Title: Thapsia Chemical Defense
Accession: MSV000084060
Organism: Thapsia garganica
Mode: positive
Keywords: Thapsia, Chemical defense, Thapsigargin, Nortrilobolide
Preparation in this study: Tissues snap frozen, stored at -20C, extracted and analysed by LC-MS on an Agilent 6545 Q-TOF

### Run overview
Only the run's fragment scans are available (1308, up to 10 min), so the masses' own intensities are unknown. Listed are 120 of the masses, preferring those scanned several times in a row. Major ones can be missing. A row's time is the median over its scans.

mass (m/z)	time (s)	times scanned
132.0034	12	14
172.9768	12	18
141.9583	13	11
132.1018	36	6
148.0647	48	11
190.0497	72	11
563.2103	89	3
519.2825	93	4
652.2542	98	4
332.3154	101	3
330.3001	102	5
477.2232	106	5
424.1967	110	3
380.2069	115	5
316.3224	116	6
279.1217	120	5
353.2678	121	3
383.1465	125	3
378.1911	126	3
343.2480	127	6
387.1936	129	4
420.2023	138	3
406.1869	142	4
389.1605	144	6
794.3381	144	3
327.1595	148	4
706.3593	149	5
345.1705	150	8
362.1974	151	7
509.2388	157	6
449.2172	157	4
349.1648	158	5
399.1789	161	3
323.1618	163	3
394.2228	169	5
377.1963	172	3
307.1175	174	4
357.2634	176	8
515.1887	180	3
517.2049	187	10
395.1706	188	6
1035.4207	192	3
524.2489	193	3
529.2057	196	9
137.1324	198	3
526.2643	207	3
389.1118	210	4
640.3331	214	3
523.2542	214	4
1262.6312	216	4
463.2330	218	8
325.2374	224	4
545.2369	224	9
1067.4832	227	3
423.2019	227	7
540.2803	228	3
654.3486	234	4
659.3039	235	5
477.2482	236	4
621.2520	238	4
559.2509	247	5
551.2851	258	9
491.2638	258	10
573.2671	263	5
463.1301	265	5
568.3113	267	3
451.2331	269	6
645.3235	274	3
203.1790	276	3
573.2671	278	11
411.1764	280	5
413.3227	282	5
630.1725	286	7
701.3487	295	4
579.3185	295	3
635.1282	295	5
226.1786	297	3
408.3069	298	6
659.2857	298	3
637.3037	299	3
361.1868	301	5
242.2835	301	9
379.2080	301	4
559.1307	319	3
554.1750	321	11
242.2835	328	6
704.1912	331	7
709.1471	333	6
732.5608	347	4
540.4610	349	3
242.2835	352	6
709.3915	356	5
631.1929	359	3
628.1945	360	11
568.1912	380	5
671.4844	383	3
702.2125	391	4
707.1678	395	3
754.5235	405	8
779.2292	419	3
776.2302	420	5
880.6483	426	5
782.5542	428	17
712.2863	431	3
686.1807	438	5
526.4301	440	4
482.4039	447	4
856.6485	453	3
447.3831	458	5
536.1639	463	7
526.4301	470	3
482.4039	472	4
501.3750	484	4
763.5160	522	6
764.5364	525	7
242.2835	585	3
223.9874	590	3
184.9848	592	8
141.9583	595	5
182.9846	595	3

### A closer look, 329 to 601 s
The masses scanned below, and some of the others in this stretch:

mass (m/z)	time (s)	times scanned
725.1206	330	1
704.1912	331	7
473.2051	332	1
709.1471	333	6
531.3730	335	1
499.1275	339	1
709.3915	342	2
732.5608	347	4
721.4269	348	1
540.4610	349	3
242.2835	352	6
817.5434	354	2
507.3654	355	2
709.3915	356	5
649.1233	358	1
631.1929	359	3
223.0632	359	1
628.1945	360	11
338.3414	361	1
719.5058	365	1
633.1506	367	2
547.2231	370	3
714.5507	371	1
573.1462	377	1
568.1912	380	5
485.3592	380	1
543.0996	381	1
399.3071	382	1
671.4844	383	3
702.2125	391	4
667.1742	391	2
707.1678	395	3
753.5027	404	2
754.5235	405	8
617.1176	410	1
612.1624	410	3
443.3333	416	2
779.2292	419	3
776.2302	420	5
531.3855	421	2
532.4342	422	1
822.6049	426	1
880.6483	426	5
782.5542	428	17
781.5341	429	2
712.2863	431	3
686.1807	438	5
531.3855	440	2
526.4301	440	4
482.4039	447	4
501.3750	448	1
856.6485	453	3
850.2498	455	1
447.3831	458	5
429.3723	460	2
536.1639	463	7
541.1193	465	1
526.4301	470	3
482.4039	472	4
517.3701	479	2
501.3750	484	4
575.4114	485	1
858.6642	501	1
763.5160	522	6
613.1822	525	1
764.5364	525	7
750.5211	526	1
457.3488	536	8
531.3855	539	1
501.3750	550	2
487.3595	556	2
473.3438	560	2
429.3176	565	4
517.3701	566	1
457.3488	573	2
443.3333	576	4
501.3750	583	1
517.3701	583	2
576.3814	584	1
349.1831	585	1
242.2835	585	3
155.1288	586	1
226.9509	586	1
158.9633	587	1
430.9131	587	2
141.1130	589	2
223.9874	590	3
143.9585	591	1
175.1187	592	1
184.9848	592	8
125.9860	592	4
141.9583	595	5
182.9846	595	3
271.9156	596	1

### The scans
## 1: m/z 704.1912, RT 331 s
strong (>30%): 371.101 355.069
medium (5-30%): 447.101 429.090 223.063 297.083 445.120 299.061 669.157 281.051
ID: Likely siloxane background ion.

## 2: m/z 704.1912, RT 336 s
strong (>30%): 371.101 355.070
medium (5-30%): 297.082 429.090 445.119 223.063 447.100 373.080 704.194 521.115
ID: Likely siloxane background ion.

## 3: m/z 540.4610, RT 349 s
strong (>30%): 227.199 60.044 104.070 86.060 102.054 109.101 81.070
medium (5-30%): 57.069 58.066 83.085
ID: Best ion formula, uncertain: C32H62NO5+.
Peak formulas, by exact mass: 57.069: C4H9+ | 58.066: C3H8N+ | 60.044: C2H6NO+ | 81.070: C6H9+ | 83.085: C6H11+ | 86.060: C4H8NO+ | 102.054: C4H8NO2+ | 104.070: C4H10NO2+ | 109.101: C8H13+ | 227.199: C14H27O2+

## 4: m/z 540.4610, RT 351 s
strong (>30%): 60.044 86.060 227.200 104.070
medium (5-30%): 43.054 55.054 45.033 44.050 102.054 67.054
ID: Best ion formula, uncertain: C32H62NO5+.
Peak formulas, by exact mass: 43.054: C3H7+ | 44.050: C2H6N+ | 45.033: C2H5O+ | 55.054: C4H7+ | 60.044: C2H6NO+ | 67.054: C5H7+ | 86.060: C4H8NO+ | 102.054: C4H8NO2+ | 104.070: C4H10NO2+ | 227.200: C14H27O2+

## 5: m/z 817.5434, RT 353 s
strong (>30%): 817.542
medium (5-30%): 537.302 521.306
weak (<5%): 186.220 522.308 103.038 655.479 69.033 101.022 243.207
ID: Best ion formula, uncertain: C45H78NaO11+.
Peak formulas, by exact mass: 69.033: C4H5O+ | 101.022: C2H6NaO3+ | 103.038: C4H7O3+ | 521.306: C27H46NaO8+ | 655.479: C37H67O9+ | 817.542: C45H78NaO11+ precursor

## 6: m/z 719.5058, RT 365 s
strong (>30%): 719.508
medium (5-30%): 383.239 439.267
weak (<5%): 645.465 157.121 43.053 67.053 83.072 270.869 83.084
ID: Best ion formula, uncertain: C40H72NaO9+. Another ion of the same compound would help confirm this.
Peak formulas, by exact mass: 43.053: C3H7+ | 67.053: C5H7+ | 83.084: C6H11+ | 157.121: C9H17O2+ | 645.465: C37H66NaO7+ | 719.508: C40H72NaO9+ precursor

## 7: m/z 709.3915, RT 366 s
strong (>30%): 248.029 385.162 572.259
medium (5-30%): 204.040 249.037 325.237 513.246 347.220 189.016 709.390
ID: Best ion formula, uncertain: C39H58NaO10+.
Peak formulas, by exact mass: 189.016: C8H6NaO4+ | 248.029: C10H9NaO6+• | 325.237: C19H33O4+ | 709.390: C39H58NaO10+ precursor

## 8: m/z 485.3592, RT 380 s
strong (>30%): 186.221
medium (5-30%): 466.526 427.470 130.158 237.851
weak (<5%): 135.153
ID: Best ion formula, uncertain: C29H50NaO4+. Another ion of the same compound would help confirm this. Much of the strong signal is not assigned to this ion.

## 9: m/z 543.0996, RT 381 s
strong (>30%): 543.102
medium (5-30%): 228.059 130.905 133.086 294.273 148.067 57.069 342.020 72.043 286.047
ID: By mass alone: 133.086 C6H13O3+, 72.043 C3H6NO+, 57.069 C4H9+. Possible markers: 133.086 (polyethylene glycol unit).

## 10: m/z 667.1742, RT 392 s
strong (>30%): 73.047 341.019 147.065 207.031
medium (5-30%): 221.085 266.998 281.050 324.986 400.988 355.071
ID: Likely siloxane background ion.

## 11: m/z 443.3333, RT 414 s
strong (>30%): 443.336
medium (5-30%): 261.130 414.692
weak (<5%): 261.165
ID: Best ion formula, uncertain: C23H48NaO6+. A better scan would help confirm this.
Possible structures for C23H48O6 [M+Na]+ (probability): 0.22 2-[2-[2-[2-(2-tridecoxyethoxy)ethoxy]ethoxy]ethoxy]ethanol, CCCCCCCCCCCCCOCCOCCOCCOCCOCCO | 0.05 CC(C)CCCCCCCCCCOCCOCCOCCOCCOCCO | 0.05 CCCCCCCCCC(CCC)OCCOCCOCCOCCOCCO | 0.68 something else
Peak formulas, by exact mass: 261.130: C10H22NaO6+ | 443.336: C23H48NaO6+ precursor

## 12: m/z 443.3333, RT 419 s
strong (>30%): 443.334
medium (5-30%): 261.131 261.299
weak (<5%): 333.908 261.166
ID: Best ion formula, uncertain: C23H48NaO6+. A better scan would help confirm this.
Possible structures for C23H48O6 [M+Na]+ (probability): 0.22 2-[2-[2-[2-(2-tridecoxyethoxy)ethoxy]ethoxy]ethoxy]ethanol, CCCCCCCCCCCCCOCCOCCOCCOCCOCCO | 0.05 CC(C)CCCCCCCCCCOCCOCCOCCOCCOCCO | 0.05 CCCCCCCCCC(CCC)OCCOCCOCCOCCOCCO | 0.68 something else
Peak formulas, by exact mass: 261.131: C10H22NaO6+ | 443.334: C23H48NaO6+ precursor

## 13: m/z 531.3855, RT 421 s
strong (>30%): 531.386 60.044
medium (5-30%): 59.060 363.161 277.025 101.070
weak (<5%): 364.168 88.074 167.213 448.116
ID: Best ion formula, uncertain: C27H56NaO8+. Another ion of the same compound would help confirm this.

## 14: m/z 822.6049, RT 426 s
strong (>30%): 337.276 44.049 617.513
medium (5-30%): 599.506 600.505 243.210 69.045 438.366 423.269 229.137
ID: By mass alone: 69.045 C3H5N2+, 44.049 C2H6N+.

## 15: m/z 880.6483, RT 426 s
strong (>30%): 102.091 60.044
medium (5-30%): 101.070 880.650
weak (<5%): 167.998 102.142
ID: By mass alone: 101.070 C4H9N2O+, 60.044 C2H6NO+.

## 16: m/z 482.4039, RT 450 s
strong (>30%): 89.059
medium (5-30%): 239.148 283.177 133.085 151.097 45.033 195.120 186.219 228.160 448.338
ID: C25H56NO7+; most likely C25H52O7 as [M+NH4]+. No structure assigned. Class: Organooxygen compounds.
Possible structures for C25H52O7 [M+NH4]+ (probability): 0.12 CCCCCCCCCCCCCOCCOCCOCCOCCOCCOCCO | 0.07 CCCCCCCCCCCC(C)OCCOCCOCCOCCOCCOCCO (in silico) | 0.81 something else
Peak formulas, by exact mass: 45.033: C2H5O+ | 151.097: C6H15O4+ | 228.160: C12H22NO3+ | 239.148: C10H23O6+

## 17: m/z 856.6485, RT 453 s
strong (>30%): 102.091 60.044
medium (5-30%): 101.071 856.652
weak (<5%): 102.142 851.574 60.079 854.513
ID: By mass alone: 101.071 C4H9N2O+, 60.044 C2H6NO+.

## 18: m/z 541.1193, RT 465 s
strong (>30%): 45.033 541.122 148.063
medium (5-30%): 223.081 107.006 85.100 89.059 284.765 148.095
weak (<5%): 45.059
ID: By mass alone: 89.059 C4H9O2+, 85.100 C6H13+, 45.033 C2H5O+.

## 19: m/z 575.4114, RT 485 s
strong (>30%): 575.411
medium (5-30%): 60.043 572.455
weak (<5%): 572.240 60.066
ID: Best ion formula, uncertain: C29H60NaO9+. Another ion of the same compound would help confirm this.

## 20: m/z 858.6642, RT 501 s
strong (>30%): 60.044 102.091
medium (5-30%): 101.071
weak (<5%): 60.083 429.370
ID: By mass alone: 101.071 C4H9N2O+, 60.044 C2H6NO+.

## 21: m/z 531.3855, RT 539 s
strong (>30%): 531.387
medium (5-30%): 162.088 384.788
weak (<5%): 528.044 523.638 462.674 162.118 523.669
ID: The ion is C27H56NaO8+. Another ion of the same compound would help confirm this.

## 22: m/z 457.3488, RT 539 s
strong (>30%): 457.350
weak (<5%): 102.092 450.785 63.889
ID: Best ion formula, uncertain: C24H50NaO6+. A better scan would help confirm this.

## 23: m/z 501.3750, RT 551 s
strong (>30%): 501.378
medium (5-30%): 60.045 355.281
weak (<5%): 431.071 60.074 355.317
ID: Best ion formula, uncertain: C26H54NaO7+. A better scan would help confirm this.

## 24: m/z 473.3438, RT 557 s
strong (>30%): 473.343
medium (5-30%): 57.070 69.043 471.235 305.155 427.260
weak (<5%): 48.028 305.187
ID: Best ion formula, uncertain: C24H50NaO7+. A better scan would help confirm this.

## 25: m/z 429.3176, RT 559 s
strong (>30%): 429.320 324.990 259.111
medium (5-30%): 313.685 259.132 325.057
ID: Best ion formula, uncertain: C22H46NaO6+. A better scan would help confirm this.

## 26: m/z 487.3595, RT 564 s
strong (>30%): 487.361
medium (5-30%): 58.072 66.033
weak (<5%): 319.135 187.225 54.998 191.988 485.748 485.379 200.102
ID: Best ion formula, uncertain: C25H52NaO7+. A better scan would help confirm this.

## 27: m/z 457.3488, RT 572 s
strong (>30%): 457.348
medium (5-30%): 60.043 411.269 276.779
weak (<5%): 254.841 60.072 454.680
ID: Best ion formula, uncertain: C24H50NaO6+. A better scan would help confirm this.

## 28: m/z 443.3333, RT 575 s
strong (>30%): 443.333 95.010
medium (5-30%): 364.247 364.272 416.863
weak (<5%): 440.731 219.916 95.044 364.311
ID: Best ion formula, uncertain: C23H48NaO6+. A better scan would help confirm this.
Possible structures for C23H48O6 [M+Na]+ (probability): 0.20 2-[2-[2-[2-(2-tridecoxyethoxy)ethoxy]ethoxy]ethoxy]ethanol, CCCCCCCCCCCCCOCCOCCOCCOCCOCCO | 0.03 CC(C)CCCCCCCCCCOCCOCCOCCOCCOCCO | 0.77 something else

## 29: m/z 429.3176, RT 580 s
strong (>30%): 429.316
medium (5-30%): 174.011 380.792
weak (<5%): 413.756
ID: Best ion formula, uncertain: C22H46NaO6+. A better scan would help confirm this.

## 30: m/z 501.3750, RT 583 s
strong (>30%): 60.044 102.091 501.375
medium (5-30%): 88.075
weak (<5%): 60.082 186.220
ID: Best ion formula, uncertain: C26H54NaO7+. A better scan would help confirm this. Much of the strong signal is not assigned to this ion.

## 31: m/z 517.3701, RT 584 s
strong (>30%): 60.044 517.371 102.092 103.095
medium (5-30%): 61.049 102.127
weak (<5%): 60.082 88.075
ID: By mass alone: 102.127 C6H16N+, 60.044 C2H6NO+.

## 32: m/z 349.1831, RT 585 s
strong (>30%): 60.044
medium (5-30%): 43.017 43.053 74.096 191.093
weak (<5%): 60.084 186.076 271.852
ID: By mass alone: 74.096 C4H12N+, 60.044 C2H6NO+, 43.053 C3H7+, 43.017 C2H3O+.

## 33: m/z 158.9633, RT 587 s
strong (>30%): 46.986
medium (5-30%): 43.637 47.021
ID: Likely salt cluster ion. A better scan would help confirm this.

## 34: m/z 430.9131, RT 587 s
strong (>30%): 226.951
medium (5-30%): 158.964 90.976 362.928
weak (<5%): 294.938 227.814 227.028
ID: Likely salt cluster ion.

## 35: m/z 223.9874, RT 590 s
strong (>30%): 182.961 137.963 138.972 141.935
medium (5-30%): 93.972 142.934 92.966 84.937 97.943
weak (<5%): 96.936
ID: Likely inorganic or metal-containing ion.

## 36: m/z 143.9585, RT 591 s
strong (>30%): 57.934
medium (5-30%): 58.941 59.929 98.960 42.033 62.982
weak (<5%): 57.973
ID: Likely inorganic or metal-containing ion.

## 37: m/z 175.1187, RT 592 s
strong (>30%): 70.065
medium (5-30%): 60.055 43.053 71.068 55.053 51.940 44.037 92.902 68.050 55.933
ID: C6H15N4O2+; most likely C6H14N4O2 as [M+H]+. No structure assigned. Class: Carboxylic acids and derivatives. A better scan would help confirm this.
Possible structures for C6H14N4O2 [M+H]+ (probability): 0.39 Arginine, NC(N)=NCCCC(N)C(=O)O | 0.61 something else
Peak formulas, by exact mass: 43.053: C3H7+ | 55.053: C4H7+ | 68.050: C4H6N+ | 70.065: C4H8N+

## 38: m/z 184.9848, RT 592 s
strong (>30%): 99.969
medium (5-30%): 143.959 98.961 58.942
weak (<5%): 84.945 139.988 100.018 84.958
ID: Likely inorganic or metal-containing ion.

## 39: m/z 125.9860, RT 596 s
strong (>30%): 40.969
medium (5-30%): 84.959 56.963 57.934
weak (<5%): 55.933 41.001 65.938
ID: Likely inorganic or metal-containing ion.

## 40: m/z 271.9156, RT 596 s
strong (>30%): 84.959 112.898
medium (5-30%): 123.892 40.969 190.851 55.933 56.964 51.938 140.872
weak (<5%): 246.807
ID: Likely inorganic or metal-containing ion. A better scan would help confirm this.

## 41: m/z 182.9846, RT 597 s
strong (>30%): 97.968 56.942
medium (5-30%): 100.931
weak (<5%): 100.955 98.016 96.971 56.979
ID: Probably not a sample metabolite as such: iron adduct ion, FeC5H7N2O2+.

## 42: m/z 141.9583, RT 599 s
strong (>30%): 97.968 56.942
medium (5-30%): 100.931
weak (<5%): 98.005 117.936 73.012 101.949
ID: Likely inorganic or metal-containing ion.

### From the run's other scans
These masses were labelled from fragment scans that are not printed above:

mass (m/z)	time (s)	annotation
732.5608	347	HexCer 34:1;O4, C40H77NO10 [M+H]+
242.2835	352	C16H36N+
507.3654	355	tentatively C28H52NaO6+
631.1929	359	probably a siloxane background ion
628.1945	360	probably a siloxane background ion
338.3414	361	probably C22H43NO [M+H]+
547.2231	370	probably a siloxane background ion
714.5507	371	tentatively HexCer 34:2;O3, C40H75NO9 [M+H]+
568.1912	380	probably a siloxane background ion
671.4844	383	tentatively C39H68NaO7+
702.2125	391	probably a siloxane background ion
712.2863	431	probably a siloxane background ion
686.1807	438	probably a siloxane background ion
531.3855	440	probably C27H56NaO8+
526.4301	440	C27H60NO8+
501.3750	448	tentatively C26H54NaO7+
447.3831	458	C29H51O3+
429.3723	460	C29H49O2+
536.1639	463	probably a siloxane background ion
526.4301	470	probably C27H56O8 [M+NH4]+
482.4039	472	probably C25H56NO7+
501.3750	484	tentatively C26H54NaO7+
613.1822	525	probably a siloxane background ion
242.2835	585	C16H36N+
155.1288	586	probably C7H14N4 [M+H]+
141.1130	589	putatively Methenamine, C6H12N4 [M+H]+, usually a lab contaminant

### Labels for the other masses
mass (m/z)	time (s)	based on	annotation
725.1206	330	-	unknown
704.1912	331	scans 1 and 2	probably a siloxane background ion
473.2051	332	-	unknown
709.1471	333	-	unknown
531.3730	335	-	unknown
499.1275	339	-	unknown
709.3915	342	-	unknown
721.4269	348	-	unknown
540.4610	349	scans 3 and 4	tentatively C32H62NO5+
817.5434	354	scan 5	tentatively C45H78NaO11+
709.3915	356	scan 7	tentatively C39H58NaO10+
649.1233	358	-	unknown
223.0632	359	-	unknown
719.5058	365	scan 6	tentatively C40H72NaO9+
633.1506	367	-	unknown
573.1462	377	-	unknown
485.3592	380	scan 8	tentatively C29H50NaO4+ (the spectrum may be mixed)
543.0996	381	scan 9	unknown
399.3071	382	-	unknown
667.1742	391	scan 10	probably a siloxane background ion
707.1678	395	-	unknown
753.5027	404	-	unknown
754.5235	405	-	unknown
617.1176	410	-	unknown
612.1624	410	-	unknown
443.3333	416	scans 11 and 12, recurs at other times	tentatively C23H48NaO6+ (perhaps background, or a peak's tail)
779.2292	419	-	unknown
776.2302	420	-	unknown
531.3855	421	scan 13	tentatively C27H56NaO8+
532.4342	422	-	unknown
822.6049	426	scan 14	unknown
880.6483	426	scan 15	unknown
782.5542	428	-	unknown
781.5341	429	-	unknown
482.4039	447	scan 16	probably C25H52O7 [M+NH4]+
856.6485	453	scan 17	unknown
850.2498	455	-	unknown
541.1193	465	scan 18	unknown
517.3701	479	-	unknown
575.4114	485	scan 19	tentatively C29H60NaO9+
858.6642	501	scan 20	unknown
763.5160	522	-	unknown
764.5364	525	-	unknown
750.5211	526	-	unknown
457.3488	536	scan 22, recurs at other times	tentatively C24H50NaO6+ (perhaps background, or a peak's tail)
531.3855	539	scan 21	probably C27H56NaO8+
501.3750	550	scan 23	tentatively C26H54NaO7+
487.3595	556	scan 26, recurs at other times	tentatively C25H52NaO7+ (perhaps background, or a peak's tail)
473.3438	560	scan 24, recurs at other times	tentatively C24H50NaO7+ (perhaps background, or a peak's tail)
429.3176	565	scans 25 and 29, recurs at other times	tentatively C22H46NaO6+ (perhaps background, or a peak's tail)
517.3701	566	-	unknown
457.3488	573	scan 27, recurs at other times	tentatively C24H50NaO6+ (perhaps background, or a peak's tail)
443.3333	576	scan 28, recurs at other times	tentatively C23H48NaO6+ (perhaps background, or a peak's tail)
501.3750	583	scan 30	tentatively C26H54NaO7+ (the spectrum may be mixed)
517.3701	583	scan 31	unknown
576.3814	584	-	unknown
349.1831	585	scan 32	unknown
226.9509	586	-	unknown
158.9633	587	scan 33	probably a salt cluster ion
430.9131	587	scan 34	probably a salt cluster ion
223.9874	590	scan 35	probably an inorganic or metal-containing ion
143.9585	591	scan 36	probably an inorganic or metal-containing ion
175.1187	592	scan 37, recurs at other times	probably C6H14N4O2 [M+H]+ (perhaps background, or a peak's tail)
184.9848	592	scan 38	probably an inorganic or metal-containing ion
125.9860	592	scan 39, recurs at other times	probably an inorganic or metal-containing ion (perhaps background, or a peak's tail)
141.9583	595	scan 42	probably an inorganic or metal-containing ion
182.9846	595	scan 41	probably an iron adduct ion
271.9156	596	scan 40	probably an inorganic or metal-containing ion